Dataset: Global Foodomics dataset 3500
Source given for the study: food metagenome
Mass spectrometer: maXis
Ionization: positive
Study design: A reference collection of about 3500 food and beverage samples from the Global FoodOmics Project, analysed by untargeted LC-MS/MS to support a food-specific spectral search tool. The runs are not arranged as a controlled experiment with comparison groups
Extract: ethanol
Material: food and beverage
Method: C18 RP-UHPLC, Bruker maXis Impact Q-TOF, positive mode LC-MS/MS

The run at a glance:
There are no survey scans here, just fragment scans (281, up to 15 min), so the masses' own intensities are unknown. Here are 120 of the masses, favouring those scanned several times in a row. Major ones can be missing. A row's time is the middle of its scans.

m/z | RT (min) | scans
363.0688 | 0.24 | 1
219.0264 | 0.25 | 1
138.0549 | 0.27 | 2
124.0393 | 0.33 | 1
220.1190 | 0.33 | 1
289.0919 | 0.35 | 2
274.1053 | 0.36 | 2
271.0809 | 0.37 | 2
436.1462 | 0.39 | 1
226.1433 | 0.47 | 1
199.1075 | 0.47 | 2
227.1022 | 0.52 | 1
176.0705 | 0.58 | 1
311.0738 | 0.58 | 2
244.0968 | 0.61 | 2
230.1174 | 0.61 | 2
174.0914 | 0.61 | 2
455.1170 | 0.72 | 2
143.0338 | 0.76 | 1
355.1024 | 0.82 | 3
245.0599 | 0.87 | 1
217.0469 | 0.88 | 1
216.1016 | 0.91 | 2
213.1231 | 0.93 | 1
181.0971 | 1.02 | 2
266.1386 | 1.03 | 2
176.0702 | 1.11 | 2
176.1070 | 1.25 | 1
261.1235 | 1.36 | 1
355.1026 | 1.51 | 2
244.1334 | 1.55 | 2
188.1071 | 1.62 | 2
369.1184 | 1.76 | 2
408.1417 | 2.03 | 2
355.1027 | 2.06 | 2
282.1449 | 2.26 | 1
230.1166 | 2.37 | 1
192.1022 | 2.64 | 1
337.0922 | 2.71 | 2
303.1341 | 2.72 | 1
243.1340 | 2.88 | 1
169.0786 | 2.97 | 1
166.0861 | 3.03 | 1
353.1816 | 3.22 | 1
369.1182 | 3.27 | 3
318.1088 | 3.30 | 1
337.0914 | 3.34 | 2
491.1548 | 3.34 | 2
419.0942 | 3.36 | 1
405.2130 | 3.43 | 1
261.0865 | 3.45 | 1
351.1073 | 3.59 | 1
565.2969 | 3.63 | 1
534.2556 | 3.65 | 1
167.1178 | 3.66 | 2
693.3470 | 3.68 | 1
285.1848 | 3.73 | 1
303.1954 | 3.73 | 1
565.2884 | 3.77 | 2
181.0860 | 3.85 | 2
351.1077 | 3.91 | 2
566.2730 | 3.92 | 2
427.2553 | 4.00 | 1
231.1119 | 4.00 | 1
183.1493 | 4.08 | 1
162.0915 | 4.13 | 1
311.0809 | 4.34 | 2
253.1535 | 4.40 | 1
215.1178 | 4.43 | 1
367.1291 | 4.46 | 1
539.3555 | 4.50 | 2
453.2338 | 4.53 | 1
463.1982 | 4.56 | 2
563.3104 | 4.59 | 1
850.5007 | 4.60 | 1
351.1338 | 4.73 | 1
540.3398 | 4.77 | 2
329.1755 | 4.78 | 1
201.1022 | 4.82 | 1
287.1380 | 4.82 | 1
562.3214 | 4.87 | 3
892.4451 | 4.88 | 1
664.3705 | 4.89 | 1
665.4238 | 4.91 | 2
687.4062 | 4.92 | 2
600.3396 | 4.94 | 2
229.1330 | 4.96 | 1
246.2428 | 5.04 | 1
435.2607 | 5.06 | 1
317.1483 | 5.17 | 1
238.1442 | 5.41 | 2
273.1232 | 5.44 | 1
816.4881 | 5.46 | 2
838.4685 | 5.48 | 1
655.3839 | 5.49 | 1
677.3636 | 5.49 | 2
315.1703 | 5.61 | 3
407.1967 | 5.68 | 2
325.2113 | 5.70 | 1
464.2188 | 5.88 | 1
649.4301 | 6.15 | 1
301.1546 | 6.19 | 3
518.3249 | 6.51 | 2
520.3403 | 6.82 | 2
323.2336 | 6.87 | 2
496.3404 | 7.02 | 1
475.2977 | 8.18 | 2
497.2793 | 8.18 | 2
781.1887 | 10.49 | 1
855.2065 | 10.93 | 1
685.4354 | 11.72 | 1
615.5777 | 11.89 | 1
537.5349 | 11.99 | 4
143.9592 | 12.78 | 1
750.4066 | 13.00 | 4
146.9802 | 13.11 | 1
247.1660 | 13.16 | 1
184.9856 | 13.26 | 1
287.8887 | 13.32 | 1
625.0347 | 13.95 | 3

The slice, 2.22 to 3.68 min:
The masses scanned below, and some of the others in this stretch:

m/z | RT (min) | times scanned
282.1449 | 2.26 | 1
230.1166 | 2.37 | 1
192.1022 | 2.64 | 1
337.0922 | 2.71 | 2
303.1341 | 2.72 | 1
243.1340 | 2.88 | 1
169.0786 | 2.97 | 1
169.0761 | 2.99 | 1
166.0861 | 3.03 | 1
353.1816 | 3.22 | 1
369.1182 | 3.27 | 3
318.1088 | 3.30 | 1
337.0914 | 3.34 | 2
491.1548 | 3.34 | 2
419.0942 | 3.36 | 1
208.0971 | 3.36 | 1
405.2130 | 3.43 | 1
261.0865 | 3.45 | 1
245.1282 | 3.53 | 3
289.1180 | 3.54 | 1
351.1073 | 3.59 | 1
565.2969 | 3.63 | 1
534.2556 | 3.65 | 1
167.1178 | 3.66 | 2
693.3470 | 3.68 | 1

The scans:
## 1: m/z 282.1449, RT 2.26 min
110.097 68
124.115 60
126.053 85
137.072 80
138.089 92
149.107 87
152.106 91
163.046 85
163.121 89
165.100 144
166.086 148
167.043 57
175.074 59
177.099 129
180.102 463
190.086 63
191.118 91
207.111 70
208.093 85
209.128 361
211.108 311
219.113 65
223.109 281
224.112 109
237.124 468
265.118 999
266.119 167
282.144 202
Ion formula probably C13H20N3O4+. Confidence 0.82.
Annotated peaks: 110.097 C7H12N+; 149.107 C9H13N2+; 166.086 C9H12NO2+; 180.102 C10H14NO2+; 190.086 C11H12NO2+ (loss of C2H8N2O2); 191.118 C11H15N2O+ (loss of C2H5NO3); 209.128 C11H17N2O2+ (loss of C2H3NO2); 211.108 C10H15N2O3+ (loss of C3H5NO); 219.113 C12H15N2O2+ (loss of CH5NO2); 223.109 C11H15N2O3+ (loss of C2H5NO); 237.124 C12H17N2O3+ (loss of CH3NO); 265.118 C13H17N2O4+ (loss of NH3); 282.144 precursor

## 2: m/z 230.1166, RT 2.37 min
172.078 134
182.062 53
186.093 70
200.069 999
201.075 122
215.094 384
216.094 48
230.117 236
Ion formula probably C14H16NO2+. This spectrum alone may not be enough to confirm it.

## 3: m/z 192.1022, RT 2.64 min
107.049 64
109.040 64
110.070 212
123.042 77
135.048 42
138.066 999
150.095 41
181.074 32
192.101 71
Composition C11H14NO2+; not identified further. This scan alone may not settle the call.

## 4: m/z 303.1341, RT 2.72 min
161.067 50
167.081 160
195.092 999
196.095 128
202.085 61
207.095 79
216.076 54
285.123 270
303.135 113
Tentatively Aspergillspin B, OCC(O)C(O)CC(O)c1nccc2c1[nH]c1ccccc12 (C16H18N2O4, [M+H]+). Confidence 0.60. Class: Harmala alkaloids.
Possible structures for C16H18N2O4 [M+H]+ (probability): Aspergillspin B, OCC(O)C(O)CC(O)c1nccc2c1[nH]c1ccccc12, p=60%; not listed, p=40%
Annotated peaks: 167.081 C8H11N2O2+; 195.092 C13H11N2+; 285.123 C16H17N2O3+ (loss of H2O); 303.135 precursor

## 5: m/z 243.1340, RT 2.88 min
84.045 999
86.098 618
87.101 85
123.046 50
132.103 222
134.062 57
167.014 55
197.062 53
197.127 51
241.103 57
Composition C11H19N2O4+; not identified further. Confidence 0.98. Class: Carboxylic acids and derivatives. This scan alone may not settle the call.
Possible structures for C11H18N2O4 [M+H]+ (probability): Pyroglutamylleucine, CC(C)CC(NC(=O)C1CCC(=O)N1)C(=O)O, p=20%; PyroglutamylIsoleucine, CCC(C)C(NC(=O)C1CCC(=O)N1)C(=O)O, p=6%; not listed, p=74%
Annotated peaks: 84.045 C4H6NO+; 132.103 C6H14NO2+

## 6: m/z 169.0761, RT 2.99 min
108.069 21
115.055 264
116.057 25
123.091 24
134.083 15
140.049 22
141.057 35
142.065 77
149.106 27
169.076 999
Ion C11H9N2+, likely [M+H]+ of C11H8N2; structure open. Confidence 1.00. Class: Indoles and derivatives.
Possible structures for C11H8N2 [M+H]+ (probability): Norharman, c1ccc2c(c1)[nH]c1cnccc12, p=7%; Carboline, c1ccc2c(c1)[nH]c1ncccc12, p=5%; not listed, p=88%
Annotated peaks: 115.055 C9H7+ (loss of C2H2N2); 140.049 C10H6N+ (loss of CH3N); 141.057 C10H7N+•; 142.065 C10H8N+ (loss of HCN); 169.076 precursor

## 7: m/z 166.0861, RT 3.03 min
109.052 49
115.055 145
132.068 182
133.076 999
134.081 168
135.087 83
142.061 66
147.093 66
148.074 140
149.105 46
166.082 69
Ion formula probably C9H12NO2+. Some main peaks are unassigned, so the spectrum may be mixed.

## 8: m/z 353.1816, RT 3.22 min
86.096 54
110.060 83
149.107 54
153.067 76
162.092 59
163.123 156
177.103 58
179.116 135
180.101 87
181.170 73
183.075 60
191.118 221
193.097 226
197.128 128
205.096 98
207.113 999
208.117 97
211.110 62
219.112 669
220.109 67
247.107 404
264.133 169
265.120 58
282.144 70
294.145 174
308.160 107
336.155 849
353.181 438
C16H25N4O5+ fits the precursor's mass; [M+H]+ of C16H24N4O5. Structure not assigned.
Annotated peaks: 86.096 C5H12N+; 110.060 C6H8NO+; 149.107 C9H13N2+; 153.067 C7H9N2O2+; 162.092 C10H12NO+; 163.123 C10H15N2+; 177.103 C10H13N2O+; 180.101 C10H14NO2+; 181.170 C11H21N2+; 191.118 C11H15N2O+; 193.097 C10H13N2O2+; 197.128 C10H17N2O2+; 207.113 C11H15N2O2+; 219.112 C12H15N2O2+; 220.109 C11H14N3O2+; 247.107 C13H15N2O3+; 282.144 C13H20N3O4+ (loss of C3H5NO); 294.145 C14H20N3O4+ (loss of C2H5NO); 308.160 C15H22N3O4+ (loss of CH3NO); 336.155 C16H22N3O5+ (loss of NH3); 353.181 precursor

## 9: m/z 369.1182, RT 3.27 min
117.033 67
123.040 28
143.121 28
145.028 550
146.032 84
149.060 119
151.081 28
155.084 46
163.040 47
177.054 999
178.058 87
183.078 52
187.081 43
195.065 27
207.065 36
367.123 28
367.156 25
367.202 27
Ion C17H21O9+, likely [M+H]+ of C17H20O9; structure open. Confidence 0.92. Class: Cinnamic acids and derivatives. This scan alone may not settle the call.
Annotated peaks: 117.033 C8H5O+; 145.028 C9H5O2+; 149.060 C9H9O2+; 177.054 C10H9O3+

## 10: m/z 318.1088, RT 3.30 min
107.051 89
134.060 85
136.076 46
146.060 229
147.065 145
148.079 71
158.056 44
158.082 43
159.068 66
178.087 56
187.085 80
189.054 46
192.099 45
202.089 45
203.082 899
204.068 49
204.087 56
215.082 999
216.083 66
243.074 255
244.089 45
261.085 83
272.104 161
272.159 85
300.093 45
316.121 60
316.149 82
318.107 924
Ion C15H16N3O5+, likely [M+H]+ of C15H15N3O5; structure open. Confidence 0.83.
Annotated peaks: 134.060 C8H8NO+; 136.076 C8H10NO+; 146.060 C9H8NO+; 147.065 C6H11O4+; 158.056 C5H8N3O3+; 158.082 C7H12NO3+; 178.087 C10H12NO2+; 189.054 C11H9O3+; 203.082 C11H11N2O2+; 215.082 C12H11N2O2+; 272.104 C14H14N3O3+ (loss of CH2O2); 318.107 precursor

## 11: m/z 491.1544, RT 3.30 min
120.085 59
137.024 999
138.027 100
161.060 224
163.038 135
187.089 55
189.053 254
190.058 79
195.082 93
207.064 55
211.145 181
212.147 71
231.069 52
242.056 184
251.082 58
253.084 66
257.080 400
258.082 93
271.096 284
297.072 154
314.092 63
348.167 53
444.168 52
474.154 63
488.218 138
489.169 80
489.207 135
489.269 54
Ion C24H27O11+, likely [M+H]+ of C24H26O11; structure open. This scan alone may not settle the call. Confidence 0.72.
Possible structures for C24H26O11 [M+H]+ (probability): CC(O)C(=O)OCC1OC(Oc2ccc(C3CC(=O)c4ccc(O)cc4O3)cc2)C(O)C(O)C1O, p=28%; not listed, p=72%
Annotated peaks: 137.024 C7H5O3+; 161.060 C10H9O2+; 207.064 C11H11O4+; 242.056 C14H10O4+•; 271.096 C16H15O4+

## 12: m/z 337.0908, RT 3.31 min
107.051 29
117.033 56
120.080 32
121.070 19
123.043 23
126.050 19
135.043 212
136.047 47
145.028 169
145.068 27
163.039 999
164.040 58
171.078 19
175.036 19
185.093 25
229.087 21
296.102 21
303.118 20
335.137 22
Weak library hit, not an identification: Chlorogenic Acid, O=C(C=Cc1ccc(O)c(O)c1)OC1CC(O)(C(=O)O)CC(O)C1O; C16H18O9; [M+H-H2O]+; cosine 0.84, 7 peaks. Ranked ion formulas (unconfirmed): C15H14N4NaO4+, score 0.10.

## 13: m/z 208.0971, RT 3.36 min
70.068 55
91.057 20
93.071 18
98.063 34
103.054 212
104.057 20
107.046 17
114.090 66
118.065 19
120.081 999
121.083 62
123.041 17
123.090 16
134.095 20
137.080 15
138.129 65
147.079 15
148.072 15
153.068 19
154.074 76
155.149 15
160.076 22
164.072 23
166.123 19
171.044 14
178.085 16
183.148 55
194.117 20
[M+H]+ of C11H13NO3, probably N-acetylphenylalanine, CC(=O)NC(Cc1ccccc1)C(=O)O. Confidence 0.72. Class: Carboxylic acids and derivatives.
Possible structures for C11H13NO3 [M+H]+ (probability): N-acetylphenylalanine, CC(=O)NC(Cc1ccccc1)C(=O)O, p=72%; not listed, p=28%
Annotated peaks: 103.054 C8H7+; 120.081 C8H10N+ phenylalanine immonium

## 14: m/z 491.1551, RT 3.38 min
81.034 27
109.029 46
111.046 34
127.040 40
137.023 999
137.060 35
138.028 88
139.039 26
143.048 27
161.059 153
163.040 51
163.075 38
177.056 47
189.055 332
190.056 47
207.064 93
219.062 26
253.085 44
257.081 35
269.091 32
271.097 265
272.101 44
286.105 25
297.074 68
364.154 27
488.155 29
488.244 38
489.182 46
Ion formula probably C24H27O11+. Confidence 0.75.
Annotated peaks: 109.029 C6H5O2+; 127.040 C6H7O3+; 137.023 C7H5O3+; 161.059 C10H9O2+; 163.040 C9H7O3+; 189.055 C11H9O3+; 271.097 C16H15O4+

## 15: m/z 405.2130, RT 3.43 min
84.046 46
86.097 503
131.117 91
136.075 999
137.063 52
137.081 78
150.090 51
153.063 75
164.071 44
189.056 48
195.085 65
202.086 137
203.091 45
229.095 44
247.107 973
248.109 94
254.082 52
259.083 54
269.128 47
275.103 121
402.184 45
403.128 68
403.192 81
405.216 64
Ion C20H29N4O5+, likely [M+H]+ of C20H28N4O5; structure open. Confidence 0.95.
Annotated peaks: 86.097 C5H12N+; 131.117 C6H15N2O+; 136.075 C8H10NO+; 164.071 C9H10NO2+; 202.086 C12H12NO2+; 247.107 C13H15N2O3+; 259.083 C12H11N4O3+; 269.128 C16H17N2O2+; 275.103 C14H15N2O4+; 405.216 precursor

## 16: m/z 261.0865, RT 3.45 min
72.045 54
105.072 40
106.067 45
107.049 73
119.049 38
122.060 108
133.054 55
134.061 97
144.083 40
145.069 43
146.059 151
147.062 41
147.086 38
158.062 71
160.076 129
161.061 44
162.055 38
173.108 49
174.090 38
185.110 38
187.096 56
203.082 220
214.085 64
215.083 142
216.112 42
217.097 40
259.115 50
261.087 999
Ion formula probably C13H13N2O4+. This scan alone may not settle the call. Confidence 0.72.
Annotated peaks: 72.045 C3H6NO+; 107.049 C7H7O+; 119.049 C8H7O+; 122.060 C7H8NO+; 134.061 C8H8NO+; 146.059 C9H8NO+; 160.076 C10H10NO+; 161.061 C10H9O2+; 162.055 C9H8NO2+ (loss of C4H5NO2); 173.108 C11H13N2+ (loss of C2O4); 203.082 C11H11N2O2+ (loss of C2H2O2); 217.097 C12H13N2O2+ (loss of CO2); 261.087 precursor

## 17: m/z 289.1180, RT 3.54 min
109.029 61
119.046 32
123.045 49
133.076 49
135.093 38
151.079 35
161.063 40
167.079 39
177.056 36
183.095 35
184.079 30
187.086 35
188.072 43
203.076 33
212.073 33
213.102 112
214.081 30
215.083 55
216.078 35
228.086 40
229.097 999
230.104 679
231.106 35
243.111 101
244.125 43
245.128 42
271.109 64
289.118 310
Ion C15H17N2O4+, likely [M+H]+ of C15H16N2O4; structure open. This scan alone may not settle the call. Confidence 0.76.
Annotated peaks: 109.029 C6H5O2+; 123.045 C7H7O2+; 133.076 C8H9N2+; 213.102 C13H13N2O+ (loss of C2H4O3); 215.083 C12H11N2O2+ (loss of C3H6O2); 229.097 C13H13N2O2+ (loss of C2H4O2); 245.128 C14H17N2O2+ (loss of CO2); 289.118 precursor

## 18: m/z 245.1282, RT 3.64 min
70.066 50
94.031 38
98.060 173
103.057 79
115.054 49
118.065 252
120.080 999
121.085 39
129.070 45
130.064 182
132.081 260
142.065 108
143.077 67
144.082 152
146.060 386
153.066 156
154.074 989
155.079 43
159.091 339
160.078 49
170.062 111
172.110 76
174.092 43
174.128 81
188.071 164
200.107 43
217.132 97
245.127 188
[M+H]+ of C14H16N2O2; probably cyclo(L-Phe-D-Pro), O=C1NC(Cc2ccccc2)C(=O)N2CCCC12 or a near isomer. Confidence 0.85. Class: Carboxylic acids and derivatives.
Annotated peaks: 70.066 C4H8N+; 98.060 C5H8NO+; 115.054 C9H7+; 118.065 C8H8N+; 120.080 C8H10N+; 129.070 C10H9+; 132.081 C9H10N+; 142.065 C10H8N+; 144.082 C10H10N+; 146.060 C9H8NO+ (loss of C5H9NO); 153.066 C7H9N2O2+ (loss of C7H8); 154.074 C7H10N2O2+•; 174.092 C11H12NO+ (loss of C3H5NO); 174.128 C12H16N+ (loss of C2HNO2); 188.071 C11H10NO2+ (loss of C3H7N); 200.107 C13H14NO+ (loss of CH3NO); 245.127 precursor

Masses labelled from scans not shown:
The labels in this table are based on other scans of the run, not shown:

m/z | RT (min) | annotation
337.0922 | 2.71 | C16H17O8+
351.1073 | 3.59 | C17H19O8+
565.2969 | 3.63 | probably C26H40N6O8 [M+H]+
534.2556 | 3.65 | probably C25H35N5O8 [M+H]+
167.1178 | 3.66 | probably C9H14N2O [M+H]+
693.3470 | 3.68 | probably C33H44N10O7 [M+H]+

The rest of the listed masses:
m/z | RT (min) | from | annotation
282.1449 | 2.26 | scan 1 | tentatively C13H20N3O4+
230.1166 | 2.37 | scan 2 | tentatively C14H16NO2+
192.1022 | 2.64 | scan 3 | probably C11H14NO2+
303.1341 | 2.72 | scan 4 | tentatively Aspergillspin B, C16H18N2O4 [M+H]+
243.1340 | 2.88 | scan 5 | probably C11H19N2O4+
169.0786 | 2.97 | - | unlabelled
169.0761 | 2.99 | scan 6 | probably C11H8N2 [M+H]+
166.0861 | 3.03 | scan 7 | tentatively C9H12NO2+ (the spectrum may be mixed)
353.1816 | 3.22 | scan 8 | probably C16H24N4O5 [M+H]+
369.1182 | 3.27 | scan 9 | probably C17H20O9 [M+H]+
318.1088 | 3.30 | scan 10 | probably C15H15N3O5 [M+H]+
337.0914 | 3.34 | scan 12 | unlabelled
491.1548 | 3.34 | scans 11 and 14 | probably C24H26O11 [M+H]+
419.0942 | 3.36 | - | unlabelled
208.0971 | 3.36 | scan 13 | likely N-acetylphenylalanine, C11H13NO3 [M+H]+
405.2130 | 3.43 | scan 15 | probably C20H28N4O5 [M+H]+
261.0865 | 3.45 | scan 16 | tentatively C13H13N2O4+
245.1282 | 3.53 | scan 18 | likely cyclo(L-Phe-D-Pro) or an isomer, C14H16N2O2 [M+H]+
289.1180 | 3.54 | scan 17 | probably C15H16N2O4 [M+H]+